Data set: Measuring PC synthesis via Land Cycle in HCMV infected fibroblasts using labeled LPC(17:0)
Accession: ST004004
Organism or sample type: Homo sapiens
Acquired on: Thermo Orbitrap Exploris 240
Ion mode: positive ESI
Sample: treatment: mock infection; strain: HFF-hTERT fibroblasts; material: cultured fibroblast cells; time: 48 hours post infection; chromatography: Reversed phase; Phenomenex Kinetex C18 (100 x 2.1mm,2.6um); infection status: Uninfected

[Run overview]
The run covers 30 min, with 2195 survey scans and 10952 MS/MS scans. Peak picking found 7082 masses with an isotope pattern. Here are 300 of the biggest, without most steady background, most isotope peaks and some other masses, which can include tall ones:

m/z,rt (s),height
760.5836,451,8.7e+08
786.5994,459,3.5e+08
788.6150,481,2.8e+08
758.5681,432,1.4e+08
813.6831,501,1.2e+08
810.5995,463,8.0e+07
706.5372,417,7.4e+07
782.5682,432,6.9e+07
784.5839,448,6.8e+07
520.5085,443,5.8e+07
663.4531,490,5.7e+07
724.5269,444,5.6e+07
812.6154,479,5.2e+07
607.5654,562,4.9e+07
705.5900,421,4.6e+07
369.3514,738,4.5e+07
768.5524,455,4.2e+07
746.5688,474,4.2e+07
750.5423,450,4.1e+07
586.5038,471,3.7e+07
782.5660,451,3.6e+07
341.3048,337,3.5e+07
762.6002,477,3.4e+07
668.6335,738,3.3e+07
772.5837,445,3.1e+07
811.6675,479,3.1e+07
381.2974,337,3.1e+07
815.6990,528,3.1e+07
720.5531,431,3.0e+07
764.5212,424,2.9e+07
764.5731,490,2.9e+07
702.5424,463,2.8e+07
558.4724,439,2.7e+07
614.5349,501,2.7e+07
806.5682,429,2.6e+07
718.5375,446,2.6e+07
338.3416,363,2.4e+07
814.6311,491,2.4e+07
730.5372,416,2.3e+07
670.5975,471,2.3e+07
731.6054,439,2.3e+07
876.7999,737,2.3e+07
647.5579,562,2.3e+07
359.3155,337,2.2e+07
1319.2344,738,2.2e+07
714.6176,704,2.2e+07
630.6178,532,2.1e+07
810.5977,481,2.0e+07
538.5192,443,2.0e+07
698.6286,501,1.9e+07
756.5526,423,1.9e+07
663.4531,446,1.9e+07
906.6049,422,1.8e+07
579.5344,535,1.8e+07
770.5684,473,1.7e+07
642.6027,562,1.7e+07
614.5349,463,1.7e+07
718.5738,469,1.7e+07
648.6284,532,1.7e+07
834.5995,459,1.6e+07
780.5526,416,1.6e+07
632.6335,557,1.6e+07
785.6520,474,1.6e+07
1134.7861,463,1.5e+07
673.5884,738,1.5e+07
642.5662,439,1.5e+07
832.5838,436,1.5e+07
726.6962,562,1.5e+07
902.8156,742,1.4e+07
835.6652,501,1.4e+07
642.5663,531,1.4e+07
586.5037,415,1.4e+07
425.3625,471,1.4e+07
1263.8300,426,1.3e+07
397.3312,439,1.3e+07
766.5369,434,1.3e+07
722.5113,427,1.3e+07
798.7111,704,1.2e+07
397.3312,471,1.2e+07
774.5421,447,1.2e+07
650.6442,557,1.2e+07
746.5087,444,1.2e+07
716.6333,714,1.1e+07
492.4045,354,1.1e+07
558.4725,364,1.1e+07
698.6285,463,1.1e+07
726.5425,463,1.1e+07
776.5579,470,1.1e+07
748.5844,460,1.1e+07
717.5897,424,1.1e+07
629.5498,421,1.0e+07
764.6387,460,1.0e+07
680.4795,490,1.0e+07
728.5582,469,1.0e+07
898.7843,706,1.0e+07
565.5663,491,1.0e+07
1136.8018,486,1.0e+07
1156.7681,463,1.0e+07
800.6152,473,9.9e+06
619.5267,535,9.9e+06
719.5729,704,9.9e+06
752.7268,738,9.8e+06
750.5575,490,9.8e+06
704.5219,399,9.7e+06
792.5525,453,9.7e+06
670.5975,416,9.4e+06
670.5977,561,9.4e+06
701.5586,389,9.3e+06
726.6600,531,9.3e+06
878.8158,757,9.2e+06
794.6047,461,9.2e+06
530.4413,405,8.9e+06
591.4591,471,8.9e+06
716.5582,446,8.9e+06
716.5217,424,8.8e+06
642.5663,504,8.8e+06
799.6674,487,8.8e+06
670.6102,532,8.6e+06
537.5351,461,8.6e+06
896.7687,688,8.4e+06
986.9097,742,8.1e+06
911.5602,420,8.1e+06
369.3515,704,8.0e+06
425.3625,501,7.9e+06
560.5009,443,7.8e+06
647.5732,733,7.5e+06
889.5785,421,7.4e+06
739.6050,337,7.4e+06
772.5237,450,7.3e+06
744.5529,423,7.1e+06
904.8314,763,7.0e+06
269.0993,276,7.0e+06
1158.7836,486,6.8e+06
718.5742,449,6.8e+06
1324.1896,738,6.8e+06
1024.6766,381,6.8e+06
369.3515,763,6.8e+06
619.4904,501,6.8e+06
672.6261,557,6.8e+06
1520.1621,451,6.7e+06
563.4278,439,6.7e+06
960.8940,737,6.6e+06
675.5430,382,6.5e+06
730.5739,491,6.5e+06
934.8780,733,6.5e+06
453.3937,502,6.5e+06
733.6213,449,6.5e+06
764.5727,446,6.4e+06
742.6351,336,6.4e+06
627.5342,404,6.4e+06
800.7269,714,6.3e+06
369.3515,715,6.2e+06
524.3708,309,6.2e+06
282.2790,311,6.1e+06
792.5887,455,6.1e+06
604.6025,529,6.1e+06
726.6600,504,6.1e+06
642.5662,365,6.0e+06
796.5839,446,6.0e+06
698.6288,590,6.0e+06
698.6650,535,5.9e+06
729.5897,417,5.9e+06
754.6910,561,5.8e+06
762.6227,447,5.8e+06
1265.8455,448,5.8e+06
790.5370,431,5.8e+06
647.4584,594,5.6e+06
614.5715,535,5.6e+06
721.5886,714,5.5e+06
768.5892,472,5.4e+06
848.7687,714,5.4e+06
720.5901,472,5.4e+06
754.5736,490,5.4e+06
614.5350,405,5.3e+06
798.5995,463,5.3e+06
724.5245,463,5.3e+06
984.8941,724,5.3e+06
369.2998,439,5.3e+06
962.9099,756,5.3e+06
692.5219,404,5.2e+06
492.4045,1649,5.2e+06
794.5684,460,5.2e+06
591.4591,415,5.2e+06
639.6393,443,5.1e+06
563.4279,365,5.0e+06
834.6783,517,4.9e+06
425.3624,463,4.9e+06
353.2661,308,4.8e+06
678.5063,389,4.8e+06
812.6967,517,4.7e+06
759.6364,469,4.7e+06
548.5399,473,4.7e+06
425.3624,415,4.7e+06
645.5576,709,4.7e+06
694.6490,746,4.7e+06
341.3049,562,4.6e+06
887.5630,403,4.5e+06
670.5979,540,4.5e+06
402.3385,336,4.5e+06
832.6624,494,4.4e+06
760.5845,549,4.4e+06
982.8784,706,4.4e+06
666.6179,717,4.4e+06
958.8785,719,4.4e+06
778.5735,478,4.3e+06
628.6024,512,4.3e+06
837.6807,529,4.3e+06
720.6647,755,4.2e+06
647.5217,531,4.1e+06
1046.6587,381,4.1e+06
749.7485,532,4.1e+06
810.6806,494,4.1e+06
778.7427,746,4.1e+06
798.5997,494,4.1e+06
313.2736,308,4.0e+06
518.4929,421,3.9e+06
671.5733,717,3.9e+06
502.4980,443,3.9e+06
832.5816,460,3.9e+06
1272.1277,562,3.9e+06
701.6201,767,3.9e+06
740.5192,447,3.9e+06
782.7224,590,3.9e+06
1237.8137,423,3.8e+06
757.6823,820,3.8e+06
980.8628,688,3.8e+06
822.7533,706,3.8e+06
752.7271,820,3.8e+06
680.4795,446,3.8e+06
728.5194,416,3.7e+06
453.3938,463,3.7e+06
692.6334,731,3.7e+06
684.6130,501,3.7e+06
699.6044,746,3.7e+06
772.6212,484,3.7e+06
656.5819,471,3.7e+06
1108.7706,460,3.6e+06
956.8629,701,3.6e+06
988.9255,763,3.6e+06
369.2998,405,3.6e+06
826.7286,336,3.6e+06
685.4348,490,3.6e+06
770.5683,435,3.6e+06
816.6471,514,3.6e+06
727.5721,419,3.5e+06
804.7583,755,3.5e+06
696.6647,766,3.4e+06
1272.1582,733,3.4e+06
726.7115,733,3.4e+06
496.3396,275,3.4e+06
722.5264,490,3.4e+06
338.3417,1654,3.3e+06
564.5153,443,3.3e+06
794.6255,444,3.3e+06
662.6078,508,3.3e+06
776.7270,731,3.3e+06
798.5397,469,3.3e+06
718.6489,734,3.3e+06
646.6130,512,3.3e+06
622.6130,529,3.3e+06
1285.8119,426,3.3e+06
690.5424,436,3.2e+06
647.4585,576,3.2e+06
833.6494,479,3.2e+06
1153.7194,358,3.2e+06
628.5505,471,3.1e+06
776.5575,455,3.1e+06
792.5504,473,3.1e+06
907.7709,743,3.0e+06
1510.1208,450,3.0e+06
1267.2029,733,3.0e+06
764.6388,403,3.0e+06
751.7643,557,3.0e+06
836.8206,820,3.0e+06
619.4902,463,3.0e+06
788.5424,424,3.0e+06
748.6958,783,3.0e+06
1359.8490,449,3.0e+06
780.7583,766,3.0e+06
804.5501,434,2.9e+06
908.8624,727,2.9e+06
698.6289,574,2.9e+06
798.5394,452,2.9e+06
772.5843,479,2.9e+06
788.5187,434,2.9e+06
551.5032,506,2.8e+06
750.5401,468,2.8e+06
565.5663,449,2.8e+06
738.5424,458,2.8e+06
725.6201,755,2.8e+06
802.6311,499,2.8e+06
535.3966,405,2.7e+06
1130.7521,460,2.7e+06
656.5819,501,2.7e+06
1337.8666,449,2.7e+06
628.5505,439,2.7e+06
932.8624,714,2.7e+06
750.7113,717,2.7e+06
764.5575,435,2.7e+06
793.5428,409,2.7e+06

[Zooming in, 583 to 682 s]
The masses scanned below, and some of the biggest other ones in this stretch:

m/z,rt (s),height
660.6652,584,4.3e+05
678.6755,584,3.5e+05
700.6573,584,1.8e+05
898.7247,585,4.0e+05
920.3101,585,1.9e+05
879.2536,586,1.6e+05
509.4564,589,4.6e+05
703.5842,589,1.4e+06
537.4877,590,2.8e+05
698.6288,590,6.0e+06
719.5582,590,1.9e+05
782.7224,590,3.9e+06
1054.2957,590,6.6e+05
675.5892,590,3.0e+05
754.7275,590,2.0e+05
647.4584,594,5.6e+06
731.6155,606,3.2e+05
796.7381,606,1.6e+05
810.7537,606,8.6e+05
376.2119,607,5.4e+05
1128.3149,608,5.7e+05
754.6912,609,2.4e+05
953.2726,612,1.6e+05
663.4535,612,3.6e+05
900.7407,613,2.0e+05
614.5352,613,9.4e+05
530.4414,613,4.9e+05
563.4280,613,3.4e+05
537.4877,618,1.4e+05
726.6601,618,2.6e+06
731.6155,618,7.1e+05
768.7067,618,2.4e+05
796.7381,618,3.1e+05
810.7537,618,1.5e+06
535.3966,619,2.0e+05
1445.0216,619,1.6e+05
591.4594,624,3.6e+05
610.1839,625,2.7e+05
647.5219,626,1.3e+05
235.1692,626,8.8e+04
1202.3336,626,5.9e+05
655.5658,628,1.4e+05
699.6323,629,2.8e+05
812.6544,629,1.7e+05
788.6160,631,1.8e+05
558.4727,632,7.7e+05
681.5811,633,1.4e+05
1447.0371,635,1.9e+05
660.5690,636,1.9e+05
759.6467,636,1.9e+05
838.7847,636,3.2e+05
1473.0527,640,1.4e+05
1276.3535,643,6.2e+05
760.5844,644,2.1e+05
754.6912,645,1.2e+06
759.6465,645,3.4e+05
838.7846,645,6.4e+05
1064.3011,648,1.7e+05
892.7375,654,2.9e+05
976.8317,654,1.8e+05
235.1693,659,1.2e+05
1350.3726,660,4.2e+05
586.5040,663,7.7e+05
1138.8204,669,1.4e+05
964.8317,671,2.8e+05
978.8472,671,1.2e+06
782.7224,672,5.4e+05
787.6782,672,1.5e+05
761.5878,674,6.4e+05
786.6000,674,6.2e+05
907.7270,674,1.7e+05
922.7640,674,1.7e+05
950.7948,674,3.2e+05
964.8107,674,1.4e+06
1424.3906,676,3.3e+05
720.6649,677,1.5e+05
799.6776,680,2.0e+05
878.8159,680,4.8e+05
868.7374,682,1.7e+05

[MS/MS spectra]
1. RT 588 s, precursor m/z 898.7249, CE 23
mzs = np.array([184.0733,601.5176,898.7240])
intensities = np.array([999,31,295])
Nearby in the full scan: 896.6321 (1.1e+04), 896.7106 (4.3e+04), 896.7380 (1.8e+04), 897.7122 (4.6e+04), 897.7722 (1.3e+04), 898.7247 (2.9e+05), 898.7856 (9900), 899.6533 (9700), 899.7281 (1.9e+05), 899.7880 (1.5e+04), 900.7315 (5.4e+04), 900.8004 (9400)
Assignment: Likely formula C52H100NO8P ([M+H]+, ion C52H101NO8P+). Confidence 0.97.
Fragment ions:
  184.0733 = C5H15NO4P+
  898.7240 = precursor

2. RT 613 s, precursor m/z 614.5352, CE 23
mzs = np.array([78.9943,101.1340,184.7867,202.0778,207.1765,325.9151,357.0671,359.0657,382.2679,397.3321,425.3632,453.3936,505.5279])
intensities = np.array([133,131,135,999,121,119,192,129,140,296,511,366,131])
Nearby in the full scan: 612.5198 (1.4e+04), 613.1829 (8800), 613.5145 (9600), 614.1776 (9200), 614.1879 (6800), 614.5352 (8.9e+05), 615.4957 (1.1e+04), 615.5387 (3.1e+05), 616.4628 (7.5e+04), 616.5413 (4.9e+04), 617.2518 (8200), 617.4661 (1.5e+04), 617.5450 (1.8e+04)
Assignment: The ion is C36H72NO6+. This scan alone may not settle the call.

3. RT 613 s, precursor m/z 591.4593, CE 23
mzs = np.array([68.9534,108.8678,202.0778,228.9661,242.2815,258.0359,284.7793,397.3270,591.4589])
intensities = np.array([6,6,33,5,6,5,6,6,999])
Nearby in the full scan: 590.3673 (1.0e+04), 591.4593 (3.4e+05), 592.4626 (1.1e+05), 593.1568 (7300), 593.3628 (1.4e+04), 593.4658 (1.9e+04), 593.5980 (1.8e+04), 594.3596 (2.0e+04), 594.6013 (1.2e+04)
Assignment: The ion is C34H64NaO6+. Another ion of the same compound would help confirm this.

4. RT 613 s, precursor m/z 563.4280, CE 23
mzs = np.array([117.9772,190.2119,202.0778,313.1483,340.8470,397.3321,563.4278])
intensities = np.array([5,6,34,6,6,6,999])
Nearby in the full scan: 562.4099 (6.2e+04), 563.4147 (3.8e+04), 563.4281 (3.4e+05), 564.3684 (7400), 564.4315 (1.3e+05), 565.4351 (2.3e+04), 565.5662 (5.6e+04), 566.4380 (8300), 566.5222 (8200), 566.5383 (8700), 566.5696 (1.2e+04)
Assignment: The ion is C32H60NaO6+. Another ion of the same compound would help confirm this.

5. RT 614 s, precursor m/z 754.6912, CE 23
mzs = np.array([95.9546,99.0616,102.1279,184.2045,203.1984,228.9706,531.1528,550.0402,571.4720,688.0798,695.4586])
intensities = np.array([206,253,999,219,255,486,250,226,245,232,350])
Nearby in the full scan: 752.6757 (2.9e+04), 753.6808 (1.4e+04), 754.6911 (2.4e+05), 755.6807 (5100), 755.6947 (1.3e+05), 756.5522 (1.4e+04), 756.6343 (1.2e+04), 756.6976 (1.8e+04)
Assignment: Tentative composition C46H92NO6+. Some main peaks are unassigned, so the spectrum may be mixed.

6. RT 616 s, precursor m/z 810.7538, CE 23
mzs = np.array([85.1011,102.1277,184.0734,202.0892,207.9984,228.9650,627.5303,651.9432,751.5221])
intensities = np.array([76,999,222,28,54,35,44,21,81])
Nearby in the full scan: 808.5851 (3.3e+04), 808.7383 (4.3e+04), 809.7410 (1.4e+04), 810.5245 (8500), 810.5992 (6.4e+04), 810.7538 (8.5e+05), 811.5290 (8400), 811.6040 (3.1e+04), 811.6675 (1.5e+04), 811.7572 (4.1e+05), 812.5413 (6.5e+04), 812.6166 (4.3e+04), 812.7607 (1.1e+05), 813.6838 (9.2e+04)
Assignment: Tentative composition C50H100NO6+. Confidence 0.89.
Fragment ions:
  85.1011 = C6H13+

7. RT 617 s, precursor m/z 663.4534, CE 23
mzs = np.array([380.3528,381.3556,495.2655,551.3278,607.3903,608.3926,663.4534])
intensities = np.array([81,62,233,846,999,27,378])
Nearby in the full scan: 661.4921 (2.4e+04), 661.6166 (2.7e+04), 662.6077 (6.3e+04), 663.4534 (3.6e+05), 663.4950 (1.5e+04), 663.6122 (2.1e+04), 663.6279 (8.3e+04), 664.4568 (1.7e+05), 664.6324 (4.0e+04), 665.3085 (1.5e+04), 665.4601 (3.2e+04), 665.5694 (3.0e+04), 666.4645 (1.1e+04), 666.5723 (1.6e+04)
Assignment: Likely Tris(2,4-di-tert-butylphenyl)phosphate, CC(C)(C)c1ccc(OP(=O)(Oc2ccc(C(C)(C)C)cc2C(C)(C)C)Oc2ccc(C(C)(C)C)cc2C(C)(C)C)c(C(C)(C)C)c1 (C42H63O4P, [M+H]+). Confidence 0.78. Likely class: Organic phosphoric acids and derivatives.
Structure candidates for C42H63O4P [M+H]+, most likely first:
  Tris(2,4-di-tert-butylphenyl)phosphate, CC(C)(C)c1ccc(OP(=O)(Oc2ccc(C(C)(C)C)cc2C(C)(C)C)Oc2ccc(C(C)(C)C)cc2C(C)(C)C)c(C(C)(C)C)c1 (0.78)
  something else (0.22)
Fragment ions:
  495.2655 = C30H40O4P+
  551.3278 = C34H48O4P+
  607.3903 = C38H56O4P+ (C4H8 lost)
  663.4534 = precursor

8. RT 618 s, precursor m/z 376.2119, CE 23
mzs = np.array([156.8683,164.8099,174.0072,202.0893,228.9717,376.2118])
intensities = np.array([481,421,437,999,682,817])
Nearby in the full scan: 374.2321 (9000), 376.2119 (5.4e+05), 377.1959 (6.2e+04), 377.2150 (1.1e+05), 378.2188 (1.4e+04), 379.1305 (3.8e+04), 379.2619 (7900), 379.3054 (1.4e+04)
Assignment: Tentative composition C21H30NO5+. This scan alone may not settle the call. Some main peaks are unassigned, so the spectrum may be mixed.

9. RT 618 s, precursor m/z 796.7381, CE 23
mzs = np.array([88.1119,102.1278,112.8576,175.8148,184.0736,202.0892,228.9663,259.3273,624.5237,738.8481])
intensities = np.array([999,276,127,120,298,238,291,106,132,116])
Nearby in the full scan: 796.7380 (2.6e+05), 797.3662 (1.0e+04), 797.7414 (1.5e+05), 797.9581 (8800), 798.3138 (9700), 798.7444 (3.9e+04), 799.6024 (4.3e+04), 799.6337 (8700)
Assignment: The ion is C49H98NO6+. This scan alone may not settle the call. Confidence 0.92.

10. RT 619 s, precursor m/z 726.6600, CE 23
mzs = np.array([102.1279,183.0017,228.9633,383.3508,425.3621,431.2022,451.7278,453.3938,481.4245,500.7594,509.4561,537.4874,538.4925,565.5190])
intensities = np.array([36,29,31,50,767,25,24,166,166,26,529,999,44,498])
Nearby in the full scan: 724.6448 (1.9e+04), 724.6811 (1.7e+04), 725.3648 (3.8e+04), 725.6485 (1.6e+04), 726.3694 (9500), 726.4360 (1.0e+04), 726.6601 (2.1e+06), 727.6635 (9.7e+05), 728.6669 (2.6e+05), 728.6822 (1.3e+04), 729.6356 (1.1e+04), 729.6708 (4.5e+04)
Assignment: Tentative composition C44H88NO6+.
Fragment ions:
  383.3508 = C24H47O3+
  425.3621 = C26H49O4+
  453.3938 = C28H53O4+
  481.4245 = C30H57O4+
  509.4561 = C32H61O4+
  537.4874 = C34H65O4+
  565.5190 = C36H69O4+

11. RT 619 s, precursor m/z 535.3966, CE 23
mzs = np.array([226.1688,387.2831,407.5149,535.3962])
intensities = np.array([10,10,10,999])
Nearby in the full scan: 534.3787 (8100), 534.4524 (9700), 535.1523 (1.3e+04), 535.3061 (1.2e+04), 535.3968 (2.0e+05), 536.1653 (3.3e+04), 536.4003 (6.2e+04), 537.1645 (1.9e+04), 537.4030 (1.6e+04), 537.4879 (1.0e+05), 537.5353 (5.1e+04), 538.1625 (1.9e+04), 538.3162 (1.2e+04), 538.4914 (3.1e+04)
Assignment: Tentative composition C30H56NaO6+. Another ion of the same compound would help confirm this.

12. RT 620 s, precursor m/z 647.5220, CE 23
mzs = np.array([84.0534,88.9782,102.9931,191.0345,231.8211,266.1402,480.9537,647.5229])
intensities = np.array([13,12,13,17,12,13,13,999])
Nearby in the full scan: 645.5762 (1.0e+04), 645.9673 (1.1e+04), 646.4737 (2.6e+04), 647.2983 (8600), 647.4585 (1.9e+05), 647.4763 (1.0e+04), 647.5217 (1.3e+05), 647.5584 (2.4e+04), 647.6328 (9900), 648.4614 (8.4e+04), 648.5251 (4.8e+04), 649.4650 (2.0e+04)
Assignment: The ion is C38H72NaO6+. Another ion of the same compound would help confirm this. The spectrum may be mixed.

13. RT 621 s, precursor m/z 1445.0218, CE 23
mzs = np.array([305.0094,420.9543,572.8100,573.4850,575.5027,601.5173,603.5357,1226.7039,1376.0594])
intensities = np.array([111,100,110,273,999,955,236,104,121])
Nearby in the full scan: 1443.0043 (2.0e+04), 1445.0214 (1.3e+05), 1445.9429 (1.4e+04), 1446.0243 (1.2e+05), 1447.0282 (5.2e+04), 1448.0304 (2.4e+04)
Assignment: The ion is C79H148NO17P2+. Some main peaks are unassigned, so the spectrum may be mixed.

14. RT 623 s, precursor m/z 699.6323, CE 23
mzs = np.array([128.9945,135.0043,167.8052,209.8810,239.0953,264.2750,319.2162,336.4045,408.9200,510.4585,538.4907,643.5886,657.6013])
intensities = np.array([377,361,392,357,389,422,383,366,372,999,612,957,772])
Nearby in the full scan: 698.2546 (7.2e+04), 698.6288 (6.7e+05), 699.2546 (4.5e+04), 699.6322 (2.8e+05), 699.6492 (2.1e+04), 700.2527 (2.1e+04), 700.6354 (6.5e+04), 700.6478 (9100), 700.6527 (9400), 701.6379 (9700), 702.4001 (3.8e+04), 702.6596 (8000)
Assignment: The ion is C42H84NO6+. What was isolated is the M+1 isotope of that ion.

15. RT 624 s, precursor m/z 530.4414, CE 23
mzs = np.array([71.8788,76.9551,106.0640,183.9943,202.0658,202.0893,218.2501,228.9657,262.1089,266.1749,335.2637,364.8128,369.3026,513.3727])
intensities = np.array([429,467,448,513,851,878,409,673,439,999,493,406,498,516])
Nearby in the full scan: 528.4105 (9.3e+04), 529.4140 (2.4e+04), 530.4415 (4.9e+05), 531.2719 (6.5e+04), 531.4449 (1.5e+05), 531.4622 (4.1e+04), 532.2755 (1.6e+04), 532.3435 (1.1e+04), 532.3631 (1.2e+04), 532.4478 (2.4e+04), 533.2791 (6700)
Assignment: Tentative composition C30H60NO6+. This scan alone may not settle the call. Some main peaks are unassigned, so the spectrum may be mixed.

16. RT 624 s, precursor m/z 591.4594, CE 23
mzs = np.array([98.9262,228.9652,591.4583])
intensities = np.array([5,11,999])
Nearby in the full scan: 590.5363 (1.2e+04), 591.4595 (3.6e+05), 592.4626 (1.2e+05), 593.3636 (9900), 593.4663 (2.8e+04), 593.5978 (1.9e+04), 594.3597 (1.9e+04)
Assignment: The ion is C34H64NaO6+. Another ion of the same compound would help confirm this.

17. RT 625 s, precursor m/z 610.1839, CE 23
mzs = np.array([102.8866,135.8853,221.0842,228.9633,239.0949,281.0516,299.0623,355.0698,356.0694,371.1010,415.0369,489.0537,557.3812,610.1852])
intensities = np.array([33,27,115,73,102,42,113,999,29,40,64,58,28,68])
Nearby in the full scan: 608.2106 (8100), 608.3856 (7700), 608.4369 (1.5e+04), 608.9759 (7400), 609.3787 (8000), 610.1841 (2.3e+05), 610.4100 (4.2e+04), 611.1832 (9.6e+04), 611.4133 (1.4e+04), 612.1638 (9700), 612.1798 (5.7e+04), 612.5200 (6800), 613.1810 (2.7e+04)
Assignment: Likely siloxane background ion. Confidence 0.95.

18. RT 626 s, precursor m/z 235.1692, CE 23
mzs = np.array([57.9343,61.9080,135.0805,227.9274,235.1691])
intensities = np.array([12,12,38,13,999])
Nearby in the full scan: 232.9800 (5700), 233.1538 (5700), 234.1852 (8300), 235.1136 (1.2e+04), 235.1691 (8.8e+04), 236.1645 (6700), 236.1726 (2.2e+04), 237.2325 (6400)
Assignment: The ion is C15H23O2+. Confidence 0.93.
Structure candidates for C15H22O2 [M+H]+, most likely first:
  2-(3-hydroxy-4-methylphenyl)-6-methylheptan-4-one, Cc1ccc(C(C)CC(=O)CC(C)C)cc1O (0.13)
  something else (0.87)
Fragment ions:
  135.0805 = C9H11O+
  235.1691 = precursor

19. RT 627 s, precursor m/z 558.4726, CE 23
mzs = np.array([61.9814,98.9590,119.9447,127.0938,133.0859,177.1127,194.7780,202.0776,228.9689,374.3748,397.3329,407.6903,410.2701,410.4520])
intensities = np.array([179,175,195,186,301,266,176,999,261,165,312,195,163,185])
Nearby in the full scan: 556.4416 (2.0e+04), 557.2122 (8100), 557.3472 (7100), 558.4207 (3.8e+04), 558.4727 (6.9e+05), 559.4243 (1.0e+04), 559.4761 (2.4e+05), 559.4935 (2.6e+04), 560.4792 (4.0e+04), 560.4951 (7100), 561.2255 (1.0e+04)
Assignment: The ion is C32H64NO6+. This scan alone may not settle the call.

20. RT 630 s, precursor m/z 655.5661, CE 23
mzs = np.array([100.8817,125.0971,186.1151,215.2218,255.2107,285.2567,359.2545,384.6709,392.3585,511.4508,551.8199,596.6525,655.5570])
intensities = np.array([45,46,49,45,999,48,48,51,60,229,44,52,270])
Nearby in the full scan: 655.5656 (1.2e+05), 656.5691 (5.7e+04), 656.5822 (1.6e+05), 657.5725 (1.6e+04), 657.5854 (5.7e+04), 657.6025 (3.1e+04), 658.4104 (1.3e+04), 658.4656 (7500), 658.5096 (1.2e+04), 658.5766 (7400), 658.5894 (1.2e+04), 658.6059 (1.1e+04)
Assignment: Tentative composition C43H75O4+. Confidence 0.64.
Fragment ions:
  255.2107 = C19H27+
  285.2567 = C21H33+
  511.4508 = C35H59O2+

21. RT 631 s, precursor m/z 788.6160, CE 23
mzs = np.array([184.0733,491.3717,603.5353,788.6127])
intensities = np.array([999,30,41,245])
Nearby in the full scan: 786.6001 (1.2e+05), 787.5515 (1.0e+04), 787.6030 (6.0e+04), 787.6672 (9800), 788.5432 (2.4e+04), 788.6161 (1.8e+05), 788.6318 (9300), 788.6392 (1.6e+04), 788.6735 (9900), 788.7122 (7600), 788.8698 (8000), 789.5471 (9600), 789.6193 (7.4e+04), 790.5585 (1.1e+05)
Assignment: Fragments are those of a phosphatidylcholine. Mass fits PC 36:1, C44H86NO8P, as [M+H]+.
Fragment ions:
  184.0733 = C5H15NO4P+
  603.5353 = C39H71O4+
  788.6127 = precursor

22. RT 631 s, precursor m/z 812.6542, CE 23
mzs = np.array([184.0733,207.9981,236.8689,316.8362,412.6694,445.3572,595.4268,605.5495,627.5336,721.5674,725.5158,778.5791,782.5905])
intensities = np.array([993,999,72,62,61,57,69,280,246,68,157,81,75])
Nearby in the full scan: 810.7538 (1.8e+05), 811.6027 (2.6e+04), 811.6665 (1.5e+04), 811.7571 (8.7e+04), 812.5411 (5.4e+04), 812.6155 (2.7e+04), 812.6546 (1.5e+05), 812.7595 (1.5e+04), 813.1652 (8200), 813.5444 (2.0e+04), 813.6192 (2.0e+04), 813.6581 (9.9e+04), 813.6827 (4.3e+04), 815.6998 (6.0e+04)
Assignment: Level 4: C47H91NO7P+.
Fragment ions:
  184.0733 = C5H15NO4P+
  605.5495 = C39H73O4+

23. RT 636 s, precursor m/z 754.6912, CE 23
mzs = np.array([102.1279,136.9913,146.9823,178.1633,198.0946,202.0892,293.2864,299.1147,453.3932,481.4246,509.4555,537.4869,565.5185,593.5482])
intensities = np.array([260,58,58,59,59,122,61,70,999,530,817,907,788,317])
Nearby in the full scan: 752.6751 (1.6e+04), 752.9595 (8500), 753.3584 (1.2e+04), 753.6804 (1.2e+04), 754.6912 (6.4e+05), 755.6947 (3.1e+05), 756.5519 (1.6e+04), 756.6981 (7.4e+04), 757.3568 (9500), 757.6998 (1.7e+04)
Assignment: The ion is C46H92NO6+. Confidence 0.99. Likely class: Glycerolipids.
Fragment ions:
  453.3932 = C28H53O4+
  481.4246 = C30H57O4+
  509.4555 = C32H61O4+
  537.4869 = C34H65O4+
  565.5185 = C36H69O4+

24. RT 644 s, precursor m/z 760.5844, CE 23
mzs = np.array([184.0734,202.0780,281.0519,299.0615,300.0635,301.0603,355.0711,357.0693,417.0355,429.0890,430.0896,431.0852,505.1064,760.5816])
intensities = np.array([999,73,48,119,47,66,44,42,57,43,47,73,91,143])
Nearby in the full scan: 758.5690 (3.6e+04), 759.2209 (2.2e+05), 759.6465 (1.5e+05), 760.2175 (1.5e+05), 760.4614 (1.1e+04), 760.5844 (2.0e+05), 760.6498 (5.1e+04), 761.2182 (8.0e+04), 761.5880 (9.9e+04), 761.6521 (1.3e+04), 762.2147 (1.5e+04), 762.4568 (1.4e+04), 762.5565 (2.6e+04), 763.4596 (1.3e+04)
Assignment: Likely formula C42H82NO8P ([M+H]+, ion C42H83NO8P+). Confidence 0.94.
Fragment ions:
  184.0734 = C5H15NO4P+
  760.5816 = precursor

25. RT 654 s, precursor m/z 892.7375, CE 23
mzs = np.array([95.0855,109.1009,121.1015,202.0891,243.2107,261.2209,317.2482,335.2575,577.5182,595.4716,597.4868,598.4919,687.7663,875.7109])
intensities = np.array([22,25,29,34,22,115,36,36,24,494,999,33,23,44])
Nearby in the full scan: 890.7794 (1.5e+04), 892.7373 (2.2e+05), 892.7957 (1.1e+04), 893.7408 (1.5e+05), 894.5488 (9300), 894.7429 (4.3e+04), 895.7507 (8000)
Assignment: triacylglycerol; TG 54:8; C57H94O6; [M+NH4]+. Only the total of carbons and double bonds is known.
Fragment ions:
  261.2209 = C18H29O+
  595.4716 = C39H63O4+
  597.4868 = C39H65O4+
  875.7109 = C57H95O6+ (NH3 lost)

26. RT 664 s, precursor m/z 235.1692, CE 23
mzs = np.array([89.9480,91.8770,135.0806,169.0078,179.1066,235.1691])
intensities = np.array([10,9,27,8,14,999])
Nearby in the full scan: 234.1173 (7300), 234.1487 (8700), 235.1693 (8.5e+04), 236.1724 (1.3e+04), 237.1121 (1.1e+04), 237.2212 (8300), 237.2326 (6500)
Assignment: The ion is C15H23O2+. Confidence 0.99.
Fragment ions:
  135.0806 = C9H11O+
  179.1066 = C11H15O2+ (C4H8 lost)
  235.1691 = precursor

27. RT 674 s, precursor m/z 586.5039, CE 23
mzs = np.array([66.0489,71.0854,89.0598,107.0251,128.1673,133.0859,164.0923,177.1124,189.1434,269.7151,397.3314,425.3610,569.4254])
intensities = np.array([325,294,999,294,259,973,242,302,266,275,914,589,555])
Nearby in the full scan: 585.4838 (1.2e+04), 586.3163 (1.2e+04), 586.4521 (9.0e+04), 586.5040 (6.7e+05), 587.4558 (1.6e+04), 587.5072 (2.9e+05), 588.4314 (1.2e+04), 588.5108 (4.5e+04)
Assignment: The ion is C34H68NO6+. Confidence 1.00. Likely class: Glycerolipids.
Fragment ions:
  71.0854 = C5H11+
  164.0923 = C6H14NO4+
  397.3314 = C24H45O4+

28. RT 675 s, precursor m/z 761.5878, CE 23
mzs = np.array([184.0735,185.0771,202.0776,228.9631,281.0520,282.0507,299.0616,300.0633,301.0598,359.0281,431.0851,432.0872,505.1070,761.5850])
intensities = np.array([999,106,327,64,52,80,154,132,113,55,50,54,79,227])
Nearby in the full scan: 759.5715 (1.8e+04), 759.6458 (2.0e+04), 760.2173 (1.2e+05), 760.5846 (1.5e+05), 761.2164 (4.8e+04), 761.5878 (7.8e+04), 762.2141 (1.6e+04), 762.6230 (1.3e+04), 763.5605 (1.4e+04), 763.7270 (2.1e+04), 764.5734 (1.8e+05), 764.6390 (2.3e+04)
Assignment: Lipid PC 34:1 (C42H82NO8P, [M+H]+); chains and positions are not fixed. What was isolated is the M+1 isotope of that ion. Confidence 0.90.

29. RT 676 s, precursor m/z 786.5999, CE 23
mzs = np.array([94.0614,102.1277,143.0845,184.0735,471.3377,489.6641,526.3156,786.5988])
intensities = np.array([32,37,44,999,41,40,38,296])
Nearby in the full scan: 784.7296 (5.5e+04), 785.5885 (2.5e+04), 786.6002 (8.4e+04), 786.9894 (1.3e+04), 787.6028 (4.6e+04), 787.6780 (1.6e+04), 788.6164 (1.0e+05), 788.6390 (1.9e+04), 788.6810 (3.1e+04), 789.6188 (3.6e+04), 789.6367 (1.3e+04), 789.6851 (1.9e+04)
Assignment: phosphatidylcholine; PC 36:2; C44H84NO8P; [M+H]+. Only the total of carbons and double bonds is known.
Fragment ions:
  143.0845 = C11H11+
  184.0735 = C5H15NO4P+
  786.5988 = precursor

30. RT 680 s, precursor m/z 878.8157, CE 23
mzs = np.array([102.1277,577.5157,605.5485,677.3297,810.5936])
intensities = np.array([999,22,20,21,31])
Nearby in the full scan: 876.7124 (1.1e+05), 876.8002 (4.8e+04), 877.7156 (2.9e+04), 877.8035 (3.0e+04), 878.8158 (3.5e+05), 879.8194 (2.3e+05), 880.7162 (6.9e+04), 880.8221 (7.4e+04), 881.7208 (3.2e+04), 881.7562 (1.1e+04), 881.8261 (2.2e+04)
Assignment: The ion is C55H108NO6+. Confidence 0.94. Likely class: Glycerolipids.

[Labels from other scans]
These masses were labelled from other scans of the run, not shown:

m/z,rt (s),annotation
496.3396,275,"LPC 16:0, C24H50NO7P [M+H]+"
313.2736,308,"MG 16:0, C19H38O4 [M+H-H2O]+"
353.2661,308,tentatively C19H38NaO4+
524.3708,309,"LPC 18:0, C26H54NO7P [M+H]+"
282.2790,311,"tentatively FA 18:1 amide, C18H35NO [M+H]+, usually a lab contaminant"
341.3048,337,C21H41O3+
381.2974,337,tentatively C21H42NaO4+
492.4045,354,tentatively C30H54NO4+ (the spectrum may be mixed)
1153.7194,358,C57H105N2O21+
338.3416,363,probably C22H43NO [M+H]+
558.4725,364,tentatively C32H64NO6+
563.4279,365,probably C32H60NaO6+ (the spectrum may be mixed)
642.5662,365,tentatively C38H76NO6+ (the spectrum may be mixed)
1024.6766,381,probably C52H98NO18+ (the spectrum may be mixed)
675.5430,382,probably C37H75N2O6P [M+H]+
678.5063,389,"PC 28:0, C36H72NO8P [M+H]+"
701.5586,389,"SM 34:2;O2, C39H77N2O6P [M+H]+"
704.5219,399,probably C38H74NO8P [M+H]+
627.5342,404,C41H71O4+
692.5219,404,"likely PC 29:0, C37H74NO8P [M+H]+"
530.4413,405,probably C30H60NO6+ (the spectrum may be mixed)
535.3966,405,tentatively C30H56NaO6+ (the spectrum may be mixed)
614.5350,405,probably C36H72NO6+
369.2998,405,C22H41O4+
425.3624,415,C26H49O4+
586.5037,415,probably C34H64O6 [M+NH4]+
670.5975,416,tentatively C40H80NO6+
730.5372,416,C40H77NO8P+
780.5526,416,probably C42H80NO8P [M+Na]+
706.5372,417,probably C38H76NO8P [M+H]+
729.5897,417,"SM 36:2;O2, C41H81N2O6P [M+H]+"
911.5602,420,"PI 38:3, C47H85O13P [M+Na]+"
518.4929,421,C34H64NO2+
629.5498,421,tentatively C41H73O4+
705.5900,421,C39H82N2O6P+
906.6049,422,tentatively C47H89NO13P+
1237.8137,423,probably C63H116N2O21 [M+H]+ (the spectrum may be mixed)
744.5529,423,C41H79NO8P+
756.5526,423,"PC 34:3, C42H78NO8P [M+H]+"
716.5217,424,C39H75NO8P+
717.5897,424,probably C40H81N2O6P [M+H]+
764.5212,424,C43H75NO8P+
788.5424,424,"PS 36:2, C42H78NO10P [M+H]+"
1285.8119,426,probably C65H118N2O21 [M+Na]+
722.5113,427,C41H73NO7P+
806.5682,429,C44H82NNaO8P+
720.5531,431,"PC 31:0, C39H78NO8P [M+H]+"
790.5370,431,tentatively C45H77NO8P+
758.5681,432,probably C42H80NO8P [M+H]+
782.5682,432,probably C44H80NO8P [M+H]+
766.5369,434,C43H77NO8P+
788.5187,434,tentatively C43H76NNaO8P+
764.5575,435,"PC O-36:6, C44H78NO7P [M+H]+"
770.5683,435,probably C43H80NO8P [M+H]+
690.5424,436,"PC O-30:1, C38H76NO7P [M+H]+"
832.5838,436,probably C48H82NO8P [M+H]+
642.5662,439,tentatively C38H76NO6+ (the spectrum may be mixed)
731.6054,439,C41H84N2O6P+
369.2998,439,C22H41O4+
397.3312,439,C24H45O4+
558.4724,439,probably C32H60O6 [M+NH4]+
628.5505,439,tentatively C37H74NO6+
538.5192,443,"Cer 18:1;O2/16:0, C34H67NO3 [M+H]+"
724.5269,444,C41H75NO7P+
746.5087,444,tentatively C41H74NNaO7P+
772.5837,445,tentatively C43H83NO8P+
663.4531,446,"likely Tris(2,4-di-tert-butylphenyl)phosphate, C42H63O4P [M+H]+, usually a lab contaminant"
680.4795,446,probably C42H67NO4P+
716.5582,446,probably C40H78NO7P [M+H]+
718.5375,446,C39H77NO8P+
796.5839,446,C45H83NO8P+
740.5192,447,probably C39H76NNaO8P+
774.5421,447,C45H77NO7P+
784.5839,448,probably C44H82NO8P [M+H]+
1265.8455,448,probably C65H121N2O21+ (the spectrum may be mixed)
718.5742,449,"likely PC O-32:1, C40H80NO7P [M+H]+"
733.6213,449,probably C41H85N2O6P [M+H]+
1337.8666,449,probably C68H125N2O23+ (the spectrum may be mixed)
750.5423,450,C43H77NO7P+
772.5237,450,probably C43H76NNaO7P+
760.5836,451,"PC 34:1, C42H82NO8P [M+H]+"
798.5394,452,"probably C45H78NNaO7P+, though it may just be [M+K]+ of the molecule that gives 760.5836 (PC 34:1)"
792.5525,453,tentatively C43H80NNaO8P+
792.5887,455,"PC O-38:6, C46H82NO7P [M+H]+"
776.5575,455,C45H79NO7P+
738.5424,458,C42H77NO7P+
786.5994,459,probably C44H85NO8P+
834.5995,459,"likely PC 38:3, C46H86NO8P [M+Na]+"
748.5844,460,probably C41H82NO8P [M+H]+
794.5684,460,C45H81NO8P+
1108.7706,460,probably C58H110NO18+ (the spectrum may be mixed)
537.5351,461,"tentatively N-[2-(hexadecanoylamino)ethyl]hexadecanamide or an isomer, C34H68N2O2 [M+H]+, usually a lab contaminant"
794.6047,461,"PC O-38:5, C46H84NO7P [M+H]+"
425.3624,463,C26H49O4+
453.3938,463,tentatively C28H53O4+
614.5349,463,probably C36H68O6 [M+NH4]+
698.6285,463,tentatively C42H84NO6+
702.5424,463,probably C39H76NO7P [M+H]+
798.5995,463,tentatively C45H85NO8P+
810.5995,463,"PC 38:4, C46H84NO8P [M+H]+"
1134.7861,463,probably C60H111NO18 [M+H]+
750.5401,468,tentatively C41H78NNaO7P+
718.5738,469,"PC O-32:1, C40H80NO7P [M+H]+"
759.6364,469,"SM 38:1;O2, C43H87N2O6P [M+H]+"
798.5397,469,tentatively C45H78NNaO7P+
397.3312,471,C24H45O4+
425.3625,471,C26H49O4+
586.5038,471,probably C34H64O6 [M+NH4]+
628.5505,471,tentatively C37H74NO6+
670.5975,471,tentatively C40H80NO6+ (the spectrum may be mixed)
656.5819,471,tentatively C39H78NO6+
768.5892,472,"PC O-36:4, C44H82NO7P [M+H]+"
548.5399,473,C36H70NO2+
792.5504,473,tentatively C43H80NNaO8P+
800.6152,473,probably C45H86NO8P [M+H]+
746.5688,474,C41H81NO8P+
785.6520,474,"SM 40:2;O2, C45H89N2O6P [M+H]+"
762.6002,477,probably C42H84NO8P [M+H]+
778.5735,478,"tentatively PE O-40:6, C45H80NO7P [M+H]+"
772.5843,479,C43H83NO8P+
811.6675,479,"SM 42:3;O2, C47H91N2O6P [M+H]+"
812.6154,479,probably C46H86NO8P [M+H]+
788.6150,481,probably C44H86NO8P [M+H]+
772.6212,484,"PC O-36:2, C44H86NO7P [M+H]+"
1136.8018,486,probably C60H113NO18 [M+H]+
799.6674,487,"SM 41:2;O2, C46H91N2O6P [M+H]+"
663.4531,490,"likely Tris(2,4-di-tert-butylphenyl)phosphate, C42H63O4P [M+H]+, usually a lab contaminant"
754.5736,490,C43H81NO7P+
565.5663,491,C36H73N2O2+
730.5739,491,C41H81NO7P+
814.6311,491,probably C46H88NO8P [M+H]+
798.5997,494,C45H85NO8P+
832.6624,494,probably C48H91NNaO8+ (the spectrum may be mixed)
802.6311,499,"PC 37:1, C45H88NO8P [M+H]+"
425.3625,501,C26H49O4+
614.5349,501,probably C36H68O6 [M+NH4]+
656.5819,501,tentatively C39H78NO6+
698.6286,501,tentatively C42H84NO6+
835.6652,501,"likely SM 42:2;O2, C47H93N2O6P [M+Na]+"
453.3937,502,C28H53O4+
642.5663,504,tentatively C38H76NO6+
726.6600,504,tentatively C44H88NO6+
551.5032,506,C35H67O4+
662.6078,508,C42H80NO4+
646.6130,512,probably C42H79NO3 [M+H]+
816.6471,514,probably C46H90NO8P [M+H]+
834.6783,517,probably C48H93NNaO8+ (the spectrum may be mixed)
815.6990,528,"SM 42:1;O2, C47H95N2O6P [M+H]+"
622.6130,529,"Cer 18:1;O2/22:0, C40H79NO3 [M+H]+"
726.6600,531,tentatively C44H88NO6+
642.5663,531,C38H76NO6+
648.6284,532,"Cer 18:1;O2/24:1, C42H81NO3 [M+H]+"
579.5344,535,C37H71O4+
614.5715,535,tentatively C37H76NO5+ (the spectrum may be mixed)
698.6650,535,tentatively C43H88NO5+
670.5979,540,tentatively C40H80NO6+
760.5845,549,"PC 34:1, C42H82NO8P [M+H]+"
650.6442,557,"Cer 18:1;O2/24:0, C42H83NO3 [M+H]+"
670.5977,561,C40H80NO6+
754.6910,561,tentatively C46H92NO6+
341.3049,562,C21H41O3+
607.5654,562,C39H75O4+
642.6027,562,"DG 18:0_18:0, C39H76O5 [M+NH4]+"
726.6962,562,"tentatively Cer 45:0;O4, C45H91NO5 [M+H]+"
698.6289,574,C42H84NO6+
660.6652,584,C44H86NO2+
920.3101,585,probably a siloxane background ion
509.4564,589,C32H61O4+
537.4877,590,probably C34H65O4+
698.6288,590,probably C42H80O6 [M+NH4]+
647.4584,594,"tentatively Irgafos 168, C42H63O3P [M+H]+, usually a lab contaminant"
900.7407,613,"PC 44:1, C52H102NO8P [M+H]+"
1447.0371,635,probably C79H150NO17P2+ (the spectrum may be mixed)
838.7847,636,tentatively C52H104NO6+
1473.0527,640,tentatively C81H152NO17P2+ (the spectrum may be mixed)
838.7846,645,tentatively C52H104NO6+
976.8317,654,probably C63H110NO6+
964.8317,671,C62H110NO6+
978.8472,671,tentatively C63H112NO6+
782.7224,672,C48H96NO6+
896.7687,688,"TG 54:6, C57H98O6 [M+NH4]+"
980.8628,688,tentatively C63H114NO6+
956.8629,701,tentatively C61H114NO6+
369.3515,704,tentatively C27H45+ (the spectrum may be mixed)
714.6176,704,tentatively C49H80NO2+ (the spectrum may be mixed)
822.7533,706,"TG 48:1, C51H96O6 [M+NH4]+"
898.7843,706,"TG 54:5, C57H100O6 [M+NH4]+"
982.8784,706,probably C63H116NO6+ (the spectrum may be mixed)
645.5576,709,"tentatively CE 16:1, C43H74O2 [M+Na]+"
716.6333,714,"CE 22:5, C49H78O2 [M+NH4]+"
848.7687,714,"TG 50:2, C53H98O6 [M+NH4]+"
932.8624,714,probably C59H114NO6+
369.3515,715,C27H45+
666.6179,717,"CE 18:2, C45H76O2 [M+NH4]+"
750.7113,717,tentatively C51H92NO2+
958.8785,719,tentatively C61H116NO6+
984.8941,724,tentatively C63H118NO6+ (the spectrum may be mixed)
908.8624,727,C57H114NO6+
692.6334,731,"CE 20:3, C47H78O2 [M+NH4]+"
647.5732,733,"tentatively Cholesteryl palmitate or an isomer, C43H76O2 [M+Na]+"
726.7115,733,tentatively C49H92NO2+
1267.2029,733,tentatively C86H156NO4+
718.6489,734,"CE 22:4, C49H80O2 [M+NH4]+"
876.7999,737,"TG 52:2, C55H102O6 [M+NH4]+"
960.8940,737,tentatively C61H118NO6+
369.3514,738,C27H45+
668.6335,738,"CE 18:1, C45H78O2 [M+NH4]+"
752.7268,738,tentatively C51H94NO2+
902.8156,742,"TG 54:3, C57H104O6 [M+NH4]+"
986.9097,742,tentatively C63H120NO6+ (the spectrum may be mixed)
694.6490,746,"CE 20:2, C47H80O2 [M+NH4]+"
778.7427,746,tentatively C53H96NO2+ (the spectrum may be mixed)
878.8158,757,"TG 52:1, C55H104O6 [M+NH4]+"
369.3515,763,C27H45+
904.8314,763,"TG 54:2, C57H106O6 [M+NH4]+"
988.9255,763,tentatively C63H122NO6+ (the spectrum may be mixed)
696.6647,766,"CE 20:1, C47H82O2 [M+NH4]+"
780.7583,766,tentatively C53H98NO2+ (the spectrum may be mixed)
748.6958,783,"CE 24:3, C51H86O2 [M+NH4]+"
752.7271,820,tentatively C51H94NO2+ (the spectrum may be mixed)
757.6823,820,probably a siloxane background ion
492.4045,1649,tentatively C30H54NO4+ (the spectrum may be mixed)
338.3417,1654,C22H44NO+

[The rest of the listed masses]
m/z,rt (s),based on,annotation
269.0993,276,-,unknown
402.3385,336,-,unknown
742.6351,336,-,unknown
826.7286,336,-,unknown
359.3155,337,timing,probably [M+H]+ of the molecule that gives 381.2974 (tentatively C21H42O4)
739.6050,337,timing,probably [2M+Na]+ of the molecule that gives 381.2974 (tentatively C21H42O4)
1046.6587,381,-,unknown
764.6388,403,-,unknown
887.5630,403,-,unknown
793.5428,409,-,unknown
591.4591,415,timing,probably [M+Na]+ of the molecule that gives 586.5037 (C34H64O6)
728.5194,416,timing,probably [M+Na]+ of the molecule that gives 706.5372 (C38H76NO8P)
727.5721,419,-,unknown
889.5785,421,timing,probably [M+H]+ of the molecule that gives 911.5602 (PI 38:3)
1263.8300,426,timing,probably [M+H]+ of the molecule that gives 1285.8119 (C65H118N2O21)
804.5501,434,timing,probably [M+Na]+ of the molecule that gives 782.5682 (C44H80NO8P)
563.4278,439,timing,probably [M+Na]+ of the molecule that gives 558.4724 (C32H60O6)
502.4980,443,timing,probably [M+H-2H2O]+ of the molecule that gives 538.5192 (Cer 18:1;O2/16:0)
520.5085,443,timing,probably [M+H-H2O]+ of the molecule that gives 538.5192 (Cer 18:1;O2/16:0)
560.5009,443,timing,probably [M+Na]+ of the molecule that gives 538.5192 (Cer 18:1;O2/16:0)
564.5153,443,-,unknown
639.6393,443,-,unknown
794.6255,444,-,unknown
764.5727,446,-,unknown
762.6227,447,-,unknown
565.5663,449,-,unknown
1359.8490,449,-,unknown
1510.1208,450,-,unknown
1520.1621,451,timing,probably [2M+H]+ of the molecule that gives 760.5836 (PC 34:1)
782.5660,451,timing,probably [M+Na]+ of the molecule that gives 760.5836 (PC 34:1)
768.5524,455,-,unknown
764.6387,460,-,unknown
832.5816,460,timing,probably [M+Na]+ of the molecule that gives 810.5995 (PC 38:4)
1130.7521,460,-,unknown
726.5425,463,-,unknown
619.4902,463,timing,probably [M+Na]+ of the molecule that gives 614.5349 (C36H68O6)
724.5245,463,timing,probably [M+Na]+ of the molecule that gives 702.5424 (C39H76NO7P)
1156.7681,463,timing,probably [M+Na]+ of the molecule that gives 1134.7861 (C60H111NO18)
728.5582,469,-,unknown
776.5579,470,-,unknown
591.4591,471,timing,probably [M+Na]+ of the molecule that gives 586.5038 (C34H64O6)
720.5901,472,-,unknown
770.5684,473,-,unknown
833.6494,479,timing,probably [M+Na]+ of the molecule that gives 811.6675 (SM 42:3;O2)
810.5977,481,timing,probably [M+Na]+ of the molecule that gives 788.6150 (C44H86NO8P)
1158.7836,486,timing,probably [M+Na]+ of the molecule that gives 1136.8018 (C60H113NO18)
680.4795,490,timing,"probably [M+NH4]+ of the molecule that gives 663.4531 (likely Tris(2,4-di-tert-butylphenyl)phosphate), usually a lab contaminant"
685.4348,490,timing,"probably [M+Na]+ of the molecule that gives 663.4531 (likely Tris(2,4-di-tert-butylphenyl)phosphate), usually a lab contaminant"
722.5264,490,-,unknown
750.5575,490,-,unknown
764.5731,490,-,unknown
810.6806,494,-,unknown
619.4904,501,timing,probably [M+Na]+ of the molecule that gives 614.5349 (C36H68O6)
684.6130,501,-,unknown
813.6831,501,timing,probably [M+H]+ of the molecule that gives 835.6652 (likely SM 42:2;O2)
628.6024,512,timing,probably [M+H-H2O]+ of the molecule that gives 646.6130 (C42H79NO3)
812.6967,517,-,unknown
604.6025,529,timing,probably [M+H-H2O]+ of the molecule that gives 622.6130 (Cer 18:1;O2/22:0)
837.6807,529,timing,probably [M+Na]+ of the molecule that gives 815.6990 (SM 42:1;O2)
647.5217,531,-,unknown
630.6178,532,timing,probably [M+H-H2O]+ of the molecule that gives 648.6284 (Cer 18:1;O2/24:1)
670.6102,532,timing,probably [M+Na]+ of the molecule that gives 648.6284 (Cer 18:1;O2/24:1)
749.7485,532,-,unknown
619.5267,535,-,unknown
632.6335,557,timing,probably [M+H-H2O]+ of the molecule that gives 650.6442 (Cer 18:1;O2/24:0)
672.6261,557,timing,probably [M+Na]+ of the molecule that gives 650.6442 (Cer 18:1;O2/24:0)
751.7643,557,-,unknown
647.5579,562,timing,probably [M+Na]+ of the molecule that gives 642.6027 (DG 18:0_18:0)
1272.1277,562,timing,probably [2M+Na]+ of the molecule that gives 642.6027 (DG 18:0_18:0)
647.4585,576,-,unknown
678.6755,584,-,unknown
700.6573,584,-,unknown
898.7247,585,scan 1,probably C52H100NO8P [M+H]+
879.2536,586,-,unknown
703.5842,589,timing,probably [M+Na]+ of the molecule that gives 698.6288 (C42H80O6)
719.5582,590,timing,probably [M+K]+ of the molecule that gives 698.6288 (C42H80O6)
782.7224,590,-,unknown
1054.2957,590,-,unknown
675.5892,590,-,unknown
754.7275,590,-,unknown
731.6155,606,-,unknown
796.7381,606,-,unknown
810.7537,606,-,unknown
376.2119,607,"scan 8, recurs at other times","tentatively C21H30NO5+ (the spectrum may be mixed) (perhaps background, or a peak's tail)"
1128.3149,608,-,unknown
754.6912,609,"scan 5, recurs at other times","tentatively C46H92NO6+ (the spectrum may be mixed) (perhaps background, or a peak's tail)"
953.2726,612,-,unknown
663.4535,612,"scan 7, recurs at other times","likely Tris(2,4-di-tert-butylphenyl)phosphate, C42H63O4P [M+H]+, usually a lab contaminant (perhaps background, or a peak's tail)"
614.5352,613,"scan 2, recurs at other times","probably C36H72NO6+ (perhaps background, or a peak's tail)"
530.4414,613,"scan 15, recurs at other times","tentatively C30H60NO6+ (the spectrum may be mixed) (perhaps background, or a peak's tail)"
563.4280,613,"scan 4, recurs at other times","probably C32H60NaO6+ (perhaps background, or a peak's tail)"
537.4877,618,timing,probably an in-source fragment of the molecule that gives 726.6601 (tentatively C44H88NO6+)
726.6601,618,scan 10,tentatively C44H88NO6+
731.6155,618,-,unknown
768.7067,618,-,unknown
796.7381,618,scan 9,probably C49H98NO6+
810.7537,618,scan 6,tentatively C50H100NO6+
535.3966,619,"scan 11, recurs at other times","tentatively C30H56NaO6+ (perhaps background, or a peak's tail)"
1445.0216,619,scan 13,probably C79H148NO17P2+ (the spectrum may be mixed)
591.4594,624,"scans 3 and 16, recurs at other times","probably C34H64NaO6+ (perhaps background, or a peak's tail)"
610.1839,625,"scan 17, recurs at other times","probably a siloxane background ion (perhaps background, or a peak's tail)"
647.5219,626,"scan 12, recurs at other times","probably C38H72NaO6+ (the spectrum may be mixed) (perhaps background, or a peak's tail)"
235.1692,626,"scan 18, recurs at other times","C15H23O2+ (perhaps background, or a peak's tail)"
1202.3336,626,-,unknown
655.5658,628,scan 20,tentatively C43H75O4+
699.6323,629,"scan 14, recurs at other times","perhaps an isotope peak of C42H84NO6+ (perhaps background, or a peak's tail)"
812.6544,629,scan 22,C47H91NO7P+
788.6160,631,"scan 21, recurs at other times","PC 36:1, C44H86NO8P [M+H]+ (perhaps background, or a peak's tail)"
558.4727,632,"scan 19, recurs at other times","probably C32H64NO6+ (perhaps background, or a peak's tail)"
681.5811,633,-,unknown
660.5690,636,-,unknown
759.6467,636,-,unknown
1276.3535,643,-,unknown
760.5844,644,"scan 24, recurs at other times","probably C42H82NO8P [M+H]+ (perhaps background, or a peak's tail)"
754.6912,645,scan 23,C46H92NO6+
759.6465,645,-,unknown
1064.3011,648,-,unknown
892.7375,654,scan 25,"TG 54:8, C57H94O6 [M+NH4]+"
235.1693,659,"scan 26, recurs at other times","C15H23O2+ (perhaps background, or a peak's tail)"
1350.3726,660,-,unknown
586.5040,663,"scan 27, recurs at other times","C34H68NO6+ (perhaps background, or a peak's tail)"
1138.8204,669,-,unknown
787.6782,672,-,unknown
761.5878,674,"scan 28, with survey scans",probably an isotope peak of 760.5844
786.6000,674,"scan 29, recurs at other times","PC 36:2, C44H84NO8P [M+H]+ (perhaps background, or a peak's tail)"
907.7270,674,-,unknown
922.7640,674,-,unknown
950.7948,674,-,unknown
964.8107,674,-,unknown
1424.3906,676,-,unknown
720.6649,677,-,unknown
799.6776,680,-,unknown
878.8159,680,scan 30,C55H108NO6+
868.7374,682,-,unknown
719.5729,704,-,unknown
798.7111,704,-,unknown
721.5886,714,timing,probably [M+Na]+ of the molecule that gives 716.6333 (CE 22:5)
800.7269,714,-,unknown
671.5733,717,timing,probably [M+Na]+ of the molecule that gives 666.6179 (CE 18:2)
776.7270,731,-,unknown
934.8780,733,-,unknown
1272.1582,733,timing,probably [2M+Na]+ of the molecule that gives 647.5732 (tentatively Cholesteryl palmitate or an isomer)
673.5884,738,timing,probably [M+Na]+ of the molecule that gives 668.6335 (CE 18:1)
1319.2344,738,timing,probably [2M+NH4]+ of the molecule that gives 668.6335 (CE 18:1)
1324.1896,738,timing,probably [2M+Na]+ of the molecule that gives 668.6335 (CE 18:1)
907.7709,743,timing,probably [M+Na]+ of the molecule that gives 902.8156 (TG 54:3)
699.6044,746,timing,probably [M+Na]+ of the molecule that gives 694.6490 (CE 20:2)
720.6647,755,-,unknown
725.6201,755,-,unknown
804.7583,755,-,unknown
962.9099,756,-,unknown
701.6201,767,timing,probably [M+Na]+ of the molecule that gives 696.6647 (CE 20:1)
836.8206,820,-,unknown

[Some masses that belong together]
- At 337 s, 3 masses probably come from one molecule, C21H42O4: 381.2974 [M+Na]+, 359.3155 [M+H]+ and 739.6050 [2M+Na]+.
- At 415 s, 2 masses probably come from one molecule, C34H64O6: 586.5037 [M+NH4]+ and 591.4591 [M+Na]+.
- At 417 s, 2 masses probably come from one molecule, C38H76NO8P: 706.5372 [M+H]+ and 728.5194 [M+Na]+.
- At 420 s, 2 masses probably come from one molecule, PI 38:3 (C47H85O13P): 911.5602 [M+Na]+ and 889.5785 [M+H]+.
- At 426 s, 2 masses probably come from one molecule, C65H118N2O21: 1285.8119 [M+Na]+ and 1263.8300 [M+H]+.
- At 432 s, 2 masses probably come from one molecule, C44H80NO8P: 782.5682 [M+H]+ and 804.5501 [M+Na]+.
- At 439 s, 2 masses probably come from one molecule, C32H60O6: 558.4724 [M+NH4]+ and 563.4278 [M+Na]+.
- At 443 s, 4 masses probably come from one molecule, Cer 18:1;O2/16:0 (C34H67NO3): 538.5192 [M+H]+, 560.5009 [M+Na]+, 520.5085 [M+H-H2O]+ and 502.4980 [M+H-2H2O]+.
- At 451 s, 3 masses probably come from one molecule, PC 34:1 (C42H82NO8P): 760.5836 [M+H]+, 782.5660 [M+Na]+ and 1520.1621 [2M+H]+.
- At 463 s, 2 masses probably come from one molecule, PC 38:4 (C46H84NO8P): 810.5995 [M+H]+ and 832.5816 [M+Na]+.
- At 463 s, 2 masses probably come from one molecule, C39H76NO7P: 702.5424 [M+H]+ and 724.5245 [M+Na]+.
- At 463 s, 2 masses probably come from one molecule, C36H68O6: 614.5349 [M+NH4]+ and 619.4902 [M+Na]+.
- At 463 s, 2 masses probably come from one molecule, C60H111NO18: 1134.7861 [M+H]+ and 1156.7681 [M+Na]+.
- At 471 s, 2 masses probably come from one molecule, C34H64O6: 586.5038 [M+NH4]+ and 591.4591 [M+Na]+.
- At 479 s, 2 masses probably come from one molecule, SM 42:3;O2 (C47H91N2O6P): 811.6675 [M+H]+ and 833.6494 [M+Na]+.
- At 481 s, 2 masses probably come from one molecule, C44H86NO8P: 788.6150 [M+H]+ and 810.5977 [M+Na]+.
- At 486 s, 2 masses probably come from one molecule, C60H113NO18: 1136.8018 [M+H]+ and 1158.7836 [M+Na]+.
- At 490 s, 3 masses probably come from one molecule, likely Tris(2,4-di-tert-butylphenyl)phosphate (C42H63O4P), usually a lab contaminant: 663.4531 [M+H]+, 685.4348 [M+Na]+ and 680.4795 [M+NH4]+.
- At 501 s, 2 masses probably come from one molecule, likely SM 42:2;O2 (C47H93N2O6P): 835.6652 [M+Na]+ and 813.6831 [M+H]+.
- At 501 s, 2 masses probably come from one molecule, C36H68O6: 614.5349 [M+NH4]+ and 619.4904 [M+Na]+.
- At 512 s, 2 masses probably come from one molecule, C42H79NO3: 646.6130 [M+H]+ and 628.6024 [M+H-H2O]+.
- At 528 s, 2 masses probably come from one molecule, SM 42:1;O2 (C47H95N2O6P): 815.6990 [M+H]+ and 837.6807 [M+Na]+.
- At 529 s, 2 masses probably come from one molecule, Cer 18:1;O2/22:0 (C40H79NO3): 622.6130 [M+H]+ and 604.6025 [M+H-H2O]+.
- At 532 s, 3 masses probably come from one molecule, Cer 18:1;O2/24:1 (C42H81NO3): 648.6284 [M+H]+, 670.6102 [M+Na]+ and 630.6178 [M+H-H2O]+.
- At 557 s, 3 masses probably come from one molecule, Cer 18:1;O2/24:0 (C42H83NO3): 650.6442 [M+H]+, 672.6261 [M+Na]+ and 632.6335 [M+H-H2O]+.
- At 562 s, 3 masses probably come from one molecule, DG 18:0_18:0 (C39H76O5): 642.6027 [M+NH4]+, 647.5579 [M+Na]+ and 1272.1277 [2M+Na]+.
- At 590 s, 3 masses probably come from one molecule, C42H80O6: 698.6288 [M+NH4]+, 703.5842 [M+Na]+ and 719.5582 [M+K]+.
- At 714 s, 2 masses probably come from one molecule, CE 22:5 (C49H78O2): 716.6333 [M+NH4]+ and 721.5886 [M+Na]+.
- At 717 s, 2 masses probably come from one molecule, CE 18:2 (C45H76O2): 666.6179 [M+NH4]+ and 671.5733 [M+Na]+.
- At 733 s, 2 masses probably come from one molecule, tentatively Cholesteryl palmitate or an isomer (C43H76O2): 647.5732 [M+Na]+ and 1272.1582 [2M+Na]+.
- At 738 s, 4 masses probably come from one molecule, CE 18:1 (C45H78O2): 668.6335 [M+NH4]+, 673.5884 [M+Na]+, 1324.1896 [2M+Na]+ and 1319.2344 [2M+NH4]+.
- At 742 s, 2 masses probably come from one molecule, TG 54:3 (C57H104O6): 902.8156 [M+NH4]+ and 907.7709 [M+Na]+.
- At 746 s, 2 masses probably come from one molecule, CE 20:2 (C47H80O2): 694.6490 [M+NH4]+ and 699.6044 [M+Na]+.
- At 766 s, 2 masses probably come from one molecule, CE 20:1 (C47H82O2): 696.6647 [M+NH4]+ and 701.6201 [M+Na]+.